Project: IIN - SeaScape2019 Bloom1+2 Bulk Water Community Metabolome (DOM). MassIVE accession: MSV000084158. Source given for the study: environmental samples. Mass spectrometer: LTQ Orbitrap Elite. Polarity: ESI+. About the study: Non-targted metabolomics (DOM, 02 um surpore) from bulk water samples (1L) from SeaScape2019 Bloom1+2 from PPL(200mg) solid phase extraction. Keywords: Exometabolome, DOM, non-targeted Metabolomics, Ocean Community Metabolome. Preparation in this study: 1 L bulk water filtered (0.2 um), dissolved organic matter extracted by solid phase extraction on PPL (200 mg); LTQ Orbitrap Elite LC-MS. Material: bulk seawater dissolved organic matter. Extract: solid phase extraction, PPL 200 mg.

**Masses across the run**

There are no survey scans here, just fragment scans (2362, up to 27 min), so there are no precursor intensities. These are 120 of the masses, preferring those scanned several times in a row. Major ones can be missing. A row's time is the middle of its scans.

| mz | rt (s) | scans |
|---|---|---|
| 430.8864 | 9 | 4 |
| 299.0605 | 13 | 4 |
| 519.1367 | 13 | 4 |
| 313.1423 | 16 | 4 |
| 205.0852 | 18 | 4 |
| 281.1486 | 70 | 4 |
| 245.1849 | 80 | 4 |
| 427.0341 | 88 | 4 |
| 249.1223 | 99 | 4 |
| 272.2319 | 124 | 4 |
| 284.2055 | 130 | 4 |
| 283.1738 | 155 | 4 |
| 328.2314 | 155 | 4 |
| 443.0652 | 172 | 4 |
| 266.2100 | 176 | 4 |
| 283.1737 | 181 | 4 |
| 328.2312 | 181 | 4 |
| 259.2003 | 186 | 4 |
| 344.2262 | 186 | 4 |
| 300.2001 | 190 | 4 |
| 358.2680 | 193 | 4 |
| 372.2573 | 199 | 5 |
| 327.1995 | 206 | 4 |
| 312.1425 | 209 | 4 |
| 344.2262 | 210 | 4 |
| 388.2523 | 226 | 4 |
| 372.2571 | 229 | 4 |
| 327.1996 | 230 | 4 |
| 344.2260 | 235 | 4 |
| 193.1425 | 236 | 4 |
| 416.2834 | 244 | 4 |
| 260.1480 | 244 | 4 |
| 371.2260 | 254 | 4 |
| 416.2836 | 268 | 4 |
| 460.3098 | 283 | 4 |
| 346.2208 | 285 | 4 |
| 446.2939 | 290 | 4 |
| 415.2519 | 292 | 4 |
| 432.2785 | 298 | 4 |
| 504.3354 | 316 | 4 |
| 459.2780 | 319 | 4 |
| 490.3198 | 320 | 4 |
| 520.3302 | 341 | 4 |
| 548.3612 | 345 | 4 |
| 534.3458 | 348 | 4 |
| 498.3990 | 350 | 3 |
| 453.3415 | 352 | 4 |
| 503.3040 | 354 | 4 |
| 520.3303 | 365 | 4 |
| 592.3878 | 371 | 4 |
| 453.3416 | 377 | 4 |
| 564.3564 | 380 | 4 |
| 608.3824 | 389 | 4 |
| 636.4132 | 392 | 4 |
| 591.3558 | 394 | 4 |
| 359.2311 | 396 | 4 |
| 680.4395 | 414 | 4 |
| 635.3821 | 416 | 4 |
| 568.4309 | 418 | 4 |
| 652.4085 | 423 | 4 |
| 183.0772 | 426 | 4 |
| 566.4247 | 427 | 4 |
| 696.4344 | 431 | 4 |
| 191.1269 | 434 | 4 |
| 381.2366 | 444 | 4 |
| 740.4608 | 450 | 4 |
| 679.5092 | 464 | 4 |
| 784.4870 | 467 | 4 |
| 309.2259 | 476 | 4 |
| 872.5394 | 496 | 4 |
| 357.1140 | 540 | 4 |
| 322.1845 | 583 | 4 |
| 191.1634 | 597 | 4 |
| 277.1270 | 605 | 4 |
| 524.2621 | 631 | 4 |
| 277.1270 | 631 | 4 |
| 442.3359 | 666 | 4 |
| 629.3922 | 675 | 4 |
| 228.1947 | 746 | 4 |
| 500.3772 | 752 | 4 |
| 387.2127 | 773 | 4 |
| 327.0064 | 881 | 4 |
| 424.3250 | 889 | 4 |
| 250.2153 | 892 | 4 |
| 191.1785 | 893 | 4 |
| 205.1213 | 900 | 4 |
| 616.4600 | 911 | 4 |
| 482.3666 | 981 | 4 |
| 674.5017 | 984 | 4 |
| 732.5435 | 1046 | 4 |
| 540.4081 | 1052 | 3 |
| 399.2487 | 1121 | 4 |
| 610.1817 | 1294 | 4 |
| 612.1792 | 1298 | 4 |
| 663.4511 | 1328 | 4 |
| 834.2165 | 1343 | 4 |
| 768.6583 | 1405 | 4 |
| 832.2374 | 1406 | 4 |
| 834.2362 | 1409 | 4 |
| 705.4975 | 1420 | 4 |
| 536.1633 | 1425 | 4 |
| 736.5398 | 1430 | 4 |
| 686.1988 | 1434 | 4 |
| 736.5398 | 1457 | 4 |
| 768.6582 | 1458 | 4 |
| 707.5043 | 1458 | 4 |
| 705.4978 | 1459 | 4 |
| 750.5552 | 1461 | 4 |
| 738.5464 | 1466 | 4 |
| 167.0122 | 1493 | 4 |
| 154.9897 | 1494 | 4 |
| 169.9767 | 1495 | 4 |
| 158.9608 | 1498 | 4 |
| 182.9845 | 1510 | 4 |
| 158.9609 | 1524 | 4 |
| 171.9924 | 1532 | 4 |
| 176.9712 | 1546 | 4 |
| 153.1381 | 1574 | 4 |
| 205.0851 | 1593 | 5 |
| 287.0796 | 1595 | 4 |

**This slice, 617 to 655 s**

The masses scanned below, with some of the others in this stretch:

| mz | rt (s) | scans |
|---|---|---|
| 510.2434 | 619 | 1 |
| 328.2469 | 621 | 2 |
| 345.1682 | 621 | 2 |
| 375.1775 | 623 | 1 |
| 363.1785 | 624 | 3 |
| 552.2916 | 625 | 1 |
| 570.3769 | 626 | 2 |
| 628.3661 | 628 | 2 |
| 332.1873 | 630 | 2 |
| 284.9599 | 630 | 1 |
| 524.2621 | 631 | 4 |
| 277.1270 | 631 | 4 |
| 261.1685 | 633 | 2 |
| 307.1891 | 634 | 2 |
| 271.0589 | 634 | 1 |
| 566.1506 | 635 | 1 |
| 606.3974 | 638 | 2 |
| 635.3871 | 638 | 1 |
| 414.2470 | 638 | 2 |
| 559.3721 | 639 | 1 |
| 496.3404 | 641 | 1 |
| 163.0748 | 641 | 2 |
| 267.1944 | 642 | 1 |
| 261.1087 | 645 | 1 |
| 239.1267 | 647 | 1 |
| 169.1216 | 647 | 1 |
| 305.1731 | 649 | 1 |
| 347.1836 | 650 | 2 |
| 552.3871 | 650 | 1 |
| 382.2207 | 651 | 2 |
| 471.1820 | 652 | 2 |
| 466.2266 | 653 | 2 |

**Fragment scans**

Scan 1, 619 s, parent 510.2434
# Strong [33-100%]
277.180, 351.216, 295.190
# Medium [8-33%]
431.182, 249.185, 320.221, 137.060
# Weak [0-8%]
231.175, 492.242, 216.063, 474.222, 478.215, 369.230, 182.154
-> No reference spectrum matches. Tentative formulas, best first: C27H37NNaO7+, score 0.17. Small ions: 137.060 C8H9O2+.

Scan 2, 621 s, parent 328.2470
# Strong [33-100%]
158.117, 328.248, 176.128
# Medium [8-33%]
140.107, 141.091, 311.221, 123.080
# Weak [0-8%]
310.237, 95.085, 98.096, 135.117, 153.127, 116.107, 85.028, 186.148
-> Level 3: C18H33NO4 | [M+H]+ | CC(C)CC1NC(=O)CCCCCCCC(C)OC(=O)CC1O or isomer.
Annotated peaks:
  116.107 C6H14NO+
  123.080 C8H11O+
  135.117 C10H15+
  140.107 C8H14NO+
  158.117 C8H16NO2+
  176.128 C8H18NO3+
  310.237 C18H32NO3+ loss of H2O
  328.248 C18H34NO4+ (precursor)

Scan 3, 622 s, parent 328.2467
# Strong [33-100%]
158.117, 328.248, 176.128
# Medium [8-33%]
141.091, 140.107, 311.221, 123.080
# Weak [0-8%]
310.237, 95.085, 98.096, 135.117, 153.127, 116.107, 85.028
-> C18H33NO4, [M+H]+: CC(C)CC1NC(=O)CCCCCCCC(C)OC(=O)CC1O or an isomer (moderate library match).
Annotated peaks:
  116.107 C6H14NO+
  123.080 C8H11O+
  135.117 C10H15+
  140.107 C8H14NO+
  158.117 C8H16NO2+
  176.128 C8H18NO3+
  310.237 C18H32NO3+ loss of H2O
  328.248 C18H34NO4+ (precursor)

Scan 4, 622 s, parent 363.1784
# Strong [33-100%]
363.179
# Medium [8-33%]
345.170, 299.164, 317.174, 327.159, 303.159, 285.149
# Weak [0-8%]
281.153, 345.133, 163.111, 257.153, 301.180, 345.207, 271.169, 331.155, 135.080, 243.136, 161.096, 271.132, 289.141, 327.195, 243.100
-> Ion C20H27O6+, likely [M+H]+ of C20H26O6; structure open.
Annotated peaks:
  135.080 C9H11O+
  161.096 C11H13O+
  163.111 C11H15O+
  243.100 C15H15O3+
  257.153 C17H21O2+
  271.132 C17H19O3+ loss of C3H8O3
  271.169 C18H23O2+ loss of C2H4O4
  281.153 C19H21O2+
  285.149 C18H21O3+ loss of C2H6O3
  299.164 C19H23O3+ loss of CH2O2 + H2O
  303.159 C18H23O4+ loss of C2H4O2
  317.174 C19H25O4+ loss of CH2O2
  327.159 C20H23O4+ loss of 2 H2O
  345.170 C20H25O5+ loss of H2O
  363.179 C20H27O6+ (precursor)

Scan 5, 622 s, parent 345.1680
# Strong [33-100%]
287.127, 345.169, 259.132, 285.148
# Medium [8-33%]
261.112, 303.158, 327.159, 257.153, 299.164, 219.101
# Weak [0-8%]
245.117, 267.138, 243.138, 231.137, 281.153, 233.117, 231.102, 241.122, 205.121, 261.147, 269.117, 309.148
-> The ion is C20H25O5+.
Annotated peaks:
  219.101 C13H15O3+
  231.102 C14H15O3+
  231.137 C15H19O2+
  233.117 C14H17O3+
  241.122 C16H17O2+
  243.138 C16H19O2+
  245.117 C15H17O3+
  257.153 C17H21O2+ loss of C3H4O3
  259.132 C16H19O3+ loss of C4H6O2
  261.112 C15H17O4+ loss of C5H8O
  267.138 C18H19O2+ loss of C2H6O3
  281.153 C19H21O2+ loss of CH2O2 + H2O
  285.148 C18H21O3+ loss of C2H4O2
  287.127 C17H19O4+ loss of C3H6O
  299.164 C19H23O3+ loss of CH2O2
  303.158 C18H23O4+ loss of C2H2O
  327.159 C20H23O4+ loss of H2O
  345.169 C20H25O5+ (precursor)

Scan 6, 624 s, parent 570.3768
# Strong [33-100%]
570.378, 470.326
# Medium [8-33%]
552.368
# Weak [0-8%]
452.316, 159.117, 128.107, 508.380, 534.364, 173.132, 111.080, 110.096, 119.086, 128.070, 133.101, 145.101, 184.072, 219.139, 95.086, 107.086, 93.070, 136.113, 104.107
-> Tentative composition C34H52NO6+.
Annotated peaks:
  95.086 C7H11+
  107.086 C8H11+
  110.096 C7H12N+
  111.080 C7H11O+
  119.086 C9H11+
  128.070 C6H10NO2+
  128.107 C7H14NO+
  133.101 C10H13+
  145.101 C11H13+
  159.117 C12H15+
  173.132 C13H17+
  452.316 C29H42NO3+
  470.326 C29H44NO4+
  552.368 C34H50NO5+ loss of H2O
  570.378 C34H52NO6+ (precursor)

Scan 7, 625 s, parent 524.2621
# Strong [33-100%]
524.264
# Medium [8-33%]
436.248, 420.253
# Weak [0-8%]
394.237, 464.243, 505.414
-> Tentative composition C30H38NO7+.
Annotated peaks:
  394.237 C25H32NO3+
  420.253 C27H34NO3+
  436.248 C27H34NO4+ loss of C3H4O3
  464.243 C28H34NO5+ loss of C2H4O2
  524.264 C30H38NO7+ (precursor)

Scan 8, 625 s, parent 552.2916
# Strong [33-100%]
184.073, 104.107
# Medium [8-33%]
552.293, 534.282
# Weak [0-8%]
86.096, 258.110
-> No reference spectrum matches. Formula: undetermined. Small ions: 104.107 C5H14NO+. Possible markers: 104.107 (choline).

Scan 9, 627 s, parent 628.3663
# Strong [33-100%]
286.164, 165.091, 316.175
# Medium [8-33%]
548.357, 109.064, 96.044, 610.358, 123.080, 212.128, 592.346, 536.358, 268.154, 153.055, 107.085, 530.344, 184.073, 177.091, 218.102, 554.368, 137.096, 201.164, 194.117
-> Tentative composition C32H54NO11+.
Annotated peaks:
  96.044 C5H6NO+
  107.085 C8H11+
  109.064 C7H9O+
  123.080 C8H11O+
  137.096 C9H13O+
  153.055 C8H9O3+
  165.091 C10H13O2+
  177.091 C11H13O2+
  194.117 C11H16NO2+
  201.164 C15H21+
  212.128 C11H18NO3+
  218.102 C9H16NO5+
  268.154 C14H22NO4+
  286.164 C14H24NO5+
  316.175 C15H26NO6+
  530.344 C28H50O9+•
  536.358 C30H50NO7+ loss of C2H4O4
  548.357 C31H50NO7+ loss of CH4O4
  554.368 C30H52NO8+ loss of C2H2O3
  592.346 C32H50NO9+ loss of 2 H2O
  610.358 C32H52NO10+ loss of H2O

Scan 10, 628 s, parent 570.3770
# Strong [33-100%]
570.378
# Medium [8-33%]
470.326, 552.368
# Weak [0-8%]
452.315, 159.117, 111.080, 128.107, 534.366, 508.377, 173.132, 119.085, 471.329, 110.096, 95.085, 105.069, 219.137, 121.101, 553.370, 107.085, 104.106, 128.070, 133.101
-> The ion is C34H52NO6+.
Annotated peaks:
  95.085 C7H11+
  104.106 C5H14NO+
  105.069 C8H9+
  107.085 C8H11+
  110.096 C7H12N+
  111.080 C7H11O+
  119.085 C9H11+
  121.101 C9H13+
  128.070 C6H10NO2+
  128.107 C7H14NO+
  159.117 C12H15+
  173.132 C13H17+
  219.137 C14H19O2+
  452.315 C29H42NO3+
  470.326 C29H44NO4+
  508.377 C33H50NO3+ loss of CH2O3
  552.368 C34H50NO5+ loss of H2O
  570.378 C34H52NO6+ (precursor)

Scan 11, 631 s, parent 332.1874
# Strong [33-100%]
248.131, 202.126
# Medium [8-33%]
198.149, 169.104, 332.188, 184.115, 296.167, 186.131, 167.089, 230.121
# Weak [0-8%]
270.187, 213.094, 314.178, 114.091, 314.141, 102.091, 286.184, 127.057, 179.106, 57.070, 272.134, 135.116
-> Ion C16H30NO4S+, likely [M+H]+ of C16H29NO4S; structure open.
Annotated peaks:
  114.091 C6H12NO+
  167.089 C10H15S+
  169.104 C10H17S+
  184.115 C10H18NS+
  186.131 C10H20NS+
  198.149 C11H20NO2+
  202.126 C10H20NOS+
  213.094 C11H17O2S+
  230.121 C11H20NO2S+
  248.131 C11H22NO3S+ loss of C5H8O
  270.187 C15H28NOS+ loss of CH2O3
  296.167 C16H26NO2S+ loss of 2 H2O
  314.178 C16H28NO3S+ loss of H2O
  332.188 C16H30NO4S+ (precursor)

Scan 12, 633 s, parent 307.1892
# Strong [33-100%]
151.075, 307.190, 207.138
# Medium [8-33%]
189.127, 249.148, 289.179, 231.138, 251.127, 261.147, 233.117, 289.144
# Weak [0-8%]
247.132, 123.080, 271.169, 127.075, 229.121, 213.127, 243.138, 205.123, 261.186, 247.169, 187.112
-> The ion is C18H27O4+.
Annotated peaks:
  123.080 C8H11O+
  127.075 C7H11O2+
  151.075 C9H11O2+
  189.127 C13H17O+
  205.123 C13H17O2+
  207.138 C13H19O2+
  213.127 C15H17O+
  229.121 C15H17O2+
  231.138 C15H19O2+ loss of C3H8O2
  233.117 C14H17O3+ loss of C4H10O
  243.138 C16H19O2+
  247.132 C15H19O3+ loss of C3H8O
  249.148 C15H21O3+ loss of C3H6O
  251.127 C14H19O4+ loss of C4H8
  261.147 C16H21O3+ loss of C2H6O
  271.169 C18H23O2+ loss of 2 H2O
  289.179 C18H25O3+ loss of H2O
  307.190 C18H27O4+ (precursor)

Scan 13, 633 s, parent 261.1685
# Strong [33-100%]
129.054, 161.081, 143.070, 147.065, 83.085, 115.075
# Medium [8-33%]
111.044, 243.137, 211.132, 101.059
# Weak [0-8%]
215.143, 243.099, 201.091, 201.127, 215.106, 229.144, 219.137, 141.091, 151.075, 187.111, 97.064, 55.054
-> Ion C13H25O5+, likely [M+H]+ of C13H24O5; structure open.
Ranked candidates for C13H24O5 [M+H]+:
  6-O-(6-hydroxyhexyl) 1-O-methyl hexanedioate, COC(=O)CCCCC(=O)OCCCCCCO 10%
  not listed 90%
Annotated peaks:
  55.054 C4H7+
  83.085 C6H11+
  97.064 C6H9O+
  101.059 C5H9O2+
  111.044 C6H7O2+
  115.075 C6H11O2+
  129.054 C6H9O3+
  141.091 C8H13O2+
  143.070 C7H11O3+
  147.065 C6H11O4+
  161.081 C7H13O4+
  211.132 C12H19O3+
  229.144 C12H21O4+ loss of CH4O

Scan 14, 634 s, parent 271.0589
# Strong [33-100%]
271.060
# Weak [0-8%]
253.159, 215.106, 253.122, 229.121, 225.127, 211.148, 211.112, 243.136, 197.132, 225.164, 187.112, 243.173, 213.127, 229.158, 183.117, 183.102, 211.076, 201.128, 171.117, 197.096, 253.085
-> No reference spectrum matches. Formula: undetermined.

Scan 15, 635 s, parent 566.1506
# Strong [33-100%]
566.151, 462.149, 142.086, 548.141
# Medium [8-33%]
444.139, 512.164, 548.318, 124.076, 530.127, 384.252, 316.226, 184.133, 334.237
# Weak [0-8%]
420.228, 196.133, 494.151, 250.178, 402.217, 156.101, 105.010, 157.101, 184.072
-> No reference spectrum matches. Formula: undetermined. Precursor loses H2O to 548.141. Small ions: 142.086 C7H12NO2+, 124.076 C7H10NO+.

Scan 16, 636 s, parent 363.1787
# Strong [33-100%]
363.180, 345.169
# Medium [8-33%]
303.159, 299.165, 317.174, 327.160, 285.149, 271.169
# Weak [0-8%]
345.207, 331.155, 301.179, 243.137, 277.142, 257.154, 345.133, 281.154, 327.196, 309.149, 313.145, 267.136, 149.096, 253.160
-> Ion C20H27O6+, likely [M+H]+ of C20H26O6; structure open.
Ranked candidates for C20H26O6 [M+H]+:
  COC1=C(C)C2CC(=O)OC3CC4CCC(O)C(=O)C4(C)C(C1=O)C32C 4%
  CC1=CC(=O)C(O)C2(C)C1CC1OC(=O)CC3C(C)C(O)C(=O)C2C13C 3%
  Nodosin, C=C1C(=O)C23CC1CC(O)C2C12COC(O)C1C(C)(C)CCC2OC3=O 3%
  not listed 90%
Annotated peaks:
  149.096 C10H13O+
  243.137 C16H19O2+
  257.154 C17H21O2+
  271.169 C18H23O2+ loss of C2H4O4
  277.142 C16H21O4+ loss of C4H6O2
  281.154 C19H21O2+
  301.179 C19H25O3+ loss of CH2O3
  303.159 C18H23O4+ loss of C2H4O2
  317.174 C19H25O4+ loss of CH2O2
  345.169 C20H25O5+ loss of H2O
  363.180 C20H27O6+ (precursor)

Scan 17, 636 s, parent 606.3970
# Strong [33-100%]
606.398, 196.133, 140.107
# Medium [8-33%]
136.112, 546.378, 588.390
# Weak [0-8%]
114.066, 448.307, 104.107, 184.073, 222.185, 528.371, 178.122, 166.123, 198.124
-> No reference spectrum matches. Formula: undetermined. Precursor loses C2H4O2 to 546.378. Small ions: 140.107 C8H14NO+, 136.112 C9H14N+, 114.066 C4H8N3O+.

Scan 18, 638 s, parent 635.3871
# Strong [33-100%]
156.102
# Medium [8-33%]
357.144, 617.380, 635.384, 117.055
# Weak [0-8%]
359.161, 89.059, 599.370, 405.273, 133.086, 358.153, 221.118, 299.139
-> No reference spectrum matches. Formula: undetermined. Precursor loses H2O to 617.380. Small ions: 156.102 C8H14NO2+, 117.055 C5H9O3+, 89.059 C4H9O2+.

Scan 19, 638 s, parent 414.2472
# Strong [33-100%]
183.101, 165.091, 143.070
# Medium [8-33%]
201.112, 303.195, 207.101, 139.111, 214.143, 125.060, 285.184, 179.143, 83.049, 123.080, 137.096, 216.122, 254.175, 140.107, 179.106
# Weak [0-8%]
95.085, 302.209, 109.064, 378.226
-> Ion C21H36NO7+, likely [M+H]+ of C21H35NO7; structure open.
Annotated peaks:
  83.049 C5H7O+
  95.085 C7H11+
  109.064 C7H9O+
  123.080 C8H11O+
  125.060 C7H9O2+
  137.096 C9H13O+
  139.111 C9H15O+
  140.107 C8H14NO+
  143.070 C7H11O3+
  165.091 C10H13O2+
  179.106 C11H15O2+
  179.143 C12H19O+
  183.101 C10H15O3+
  201.112 C10H17O4+
  207.101 C12H15O3+
  214.143 C11H20NO3+
  216.122 C10H18NO4+
  254.175 C14H24NO3+
  285.184 C19H25O2+
  303.195 C19H27O3+
  378.226 C21H32NO5+ loss of 2 H2O

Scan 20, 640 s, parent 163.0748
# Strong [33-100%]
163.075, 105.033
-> The ion is C10H11O2+. A better scan would help confirm this.
Annotated peaks:
  105.033 C7H5O+ loss of C3H6O
  163.075 C10H11O2+ (precursor)

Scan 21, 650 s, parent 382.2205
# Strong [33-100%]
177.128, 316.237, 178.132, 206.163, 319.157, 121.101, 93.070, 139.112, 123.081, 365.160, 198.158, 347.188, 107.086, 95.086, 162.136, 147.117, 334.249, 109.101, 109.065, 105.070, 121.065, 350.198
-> The ion is C20H32NO6+.

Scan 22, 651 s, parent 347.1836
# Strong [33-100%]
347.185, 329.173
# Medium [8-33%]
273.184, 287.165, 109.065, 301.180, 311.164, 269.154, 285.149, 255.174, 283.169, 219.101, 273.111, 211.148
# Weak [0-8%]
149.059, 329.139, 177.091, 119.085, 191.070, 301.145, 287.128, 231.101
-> The ion is C20H27O5+.
Annotated peaks:
  109.065 C7H9O+
  119.085 C9H11+
  149.059 C9H9O2+
  177.091 C11H13O2+
  191.070 C11H11O3+
  211.148 C16H19+
  219.101 C13H15O3+
  231.101 C14H15O3+
  255.174 C18H23O+ loss of C2H4O4
  269.154 C18H21O2+ loss of C2H6O3
  273.111 C16H17O4+ loss of C4H10O
  273.184 C18H25O2+ loss of C2H2O3
  283.169 C19H23O2+ loss of CH2O2 + H2O
  311.164 C20H23O3+ loss of 2 H2O
  329.173 C20H25O4+ loss of H2O
  347.185 C20H27O5+ (precursor)

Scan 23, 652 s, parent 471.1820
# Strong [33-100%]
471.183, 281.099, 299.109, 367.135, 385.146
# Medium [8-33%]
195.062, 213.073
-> [M+Na]+ of C20H32O11, probably CC(O)CC(=O)OC(C)CC(=O)OC(C)CC(=O)OC(C)CC(=O)OC(C)CC(=O)O. Likely class: Carboxylic acids and derivatives.
Ranked candidates for C20H32O11 [M+Na]+:
  CC(O)CC(=O)OC(C)CC(=O)OC(C)CC(=O)OC(C)CC(=O)OC(C)CC(=O)O 78%
  not listed 22%
Annotated peaks:
  195.062 C8H12NaO4+
  213.073 C8H14NaO5+
  281.099 C12H18NaO6+
  299.109 C12H20NaO7+
  367.135 C16H24NaO8+
  385.146 C16H26NaO9+ loss of C4H6O2
  471.183 C20H32NaO11+ (precursor)

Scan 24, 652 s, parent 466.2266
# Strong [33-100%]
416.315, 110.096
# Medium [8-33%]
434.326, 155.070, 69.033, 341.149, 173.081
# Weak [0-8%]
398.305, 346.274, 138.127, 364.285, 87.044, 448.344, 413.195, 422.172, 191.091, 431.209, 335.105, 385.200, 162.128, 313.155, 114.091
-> Elutes with scan 23, and together they fit one molecule, C20H32O11, as [M+Na]+ there and [M+NH4]+ here. The ion is then C20H36NO11+.

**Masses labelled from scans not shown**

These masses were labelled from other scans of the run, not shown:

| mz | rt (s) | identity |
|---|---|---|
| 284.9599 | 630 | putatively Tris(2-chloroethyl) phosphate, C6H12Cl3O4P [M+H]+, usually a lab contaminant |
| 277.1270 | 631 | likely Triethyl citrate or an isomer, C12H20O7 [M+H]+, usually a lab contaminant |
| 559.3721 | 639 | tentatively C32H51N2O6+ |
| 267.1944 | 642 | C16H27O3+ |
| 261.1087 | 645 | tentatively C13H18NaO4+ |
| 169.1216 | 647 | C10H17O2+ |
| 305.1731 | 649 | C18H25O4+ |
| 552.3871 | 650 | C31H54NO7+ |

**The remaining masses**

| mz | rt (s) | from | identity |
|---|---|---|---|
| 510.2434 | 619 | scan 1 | unknown |
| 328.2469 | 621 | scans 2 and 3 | tentatively CC(C)CC1NC(=O)CCCCCCCC(C)OC(=O)CC1O or an isomer, C18H33NO4 [M+H]+ |
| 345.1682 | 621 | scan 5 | C20H25O5+ |
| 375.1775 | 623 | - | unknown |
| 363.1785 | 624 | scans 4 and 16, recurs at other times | probably C20H26O6 [M+H]+ (perhaps background, or a peak's tail) |
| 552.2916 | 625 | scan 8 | unknown |
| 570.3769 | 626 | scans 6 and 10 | tentatively C34H52NO6+ |
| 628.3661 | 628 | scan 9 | tentatively C32H54NO11+ |
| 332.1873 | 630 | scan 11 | probably C16H29NO4S [M+H]+ |
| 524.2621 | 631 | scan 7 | tentatively C30H38NO7+ |
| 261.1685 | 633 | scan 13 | probably C13H24O5 [M+H]+ |
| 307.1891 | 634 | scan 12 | C18H27O4+ |
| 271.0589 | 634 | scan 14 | unknown |
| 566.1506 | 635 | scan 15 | unknown |
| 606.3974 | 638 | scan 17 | unknown |
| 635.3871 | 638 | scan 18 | unknown |
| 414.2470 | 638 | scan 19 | probably C21H35NO7 [M+H]+ |
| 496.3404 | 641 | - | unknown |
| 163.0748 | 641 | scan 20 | probably C10H11O2+ |
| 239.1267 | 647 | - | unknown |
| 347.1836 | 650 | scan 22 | C20H27O5+ |
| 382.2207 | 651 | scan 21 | probably C20H32NO6+ |
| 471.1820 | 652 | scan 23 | likely CC(O)CC(=O)OC(C)CC(=O)OC(C)CC(=O)OC(C)CC(=O)OC(C)CC(=O)O, C20H32O11 [M+Na]+ |
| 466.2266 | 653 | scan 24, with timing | probably [M+NH4]+ of the molecule that gives 471.1820 (C20H32O11) |

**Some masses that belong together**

- At 652 s, 2 masses probably come from one molecule, likely CC(O)CC(=O)OC(C)CC(=O)OC(C)CC(=O)OC(C)CC(=O)OC(C)CC(=O)O (C20H32O11): 471.1820 [M+Na]+ and 466.2266 [M+NH4]+.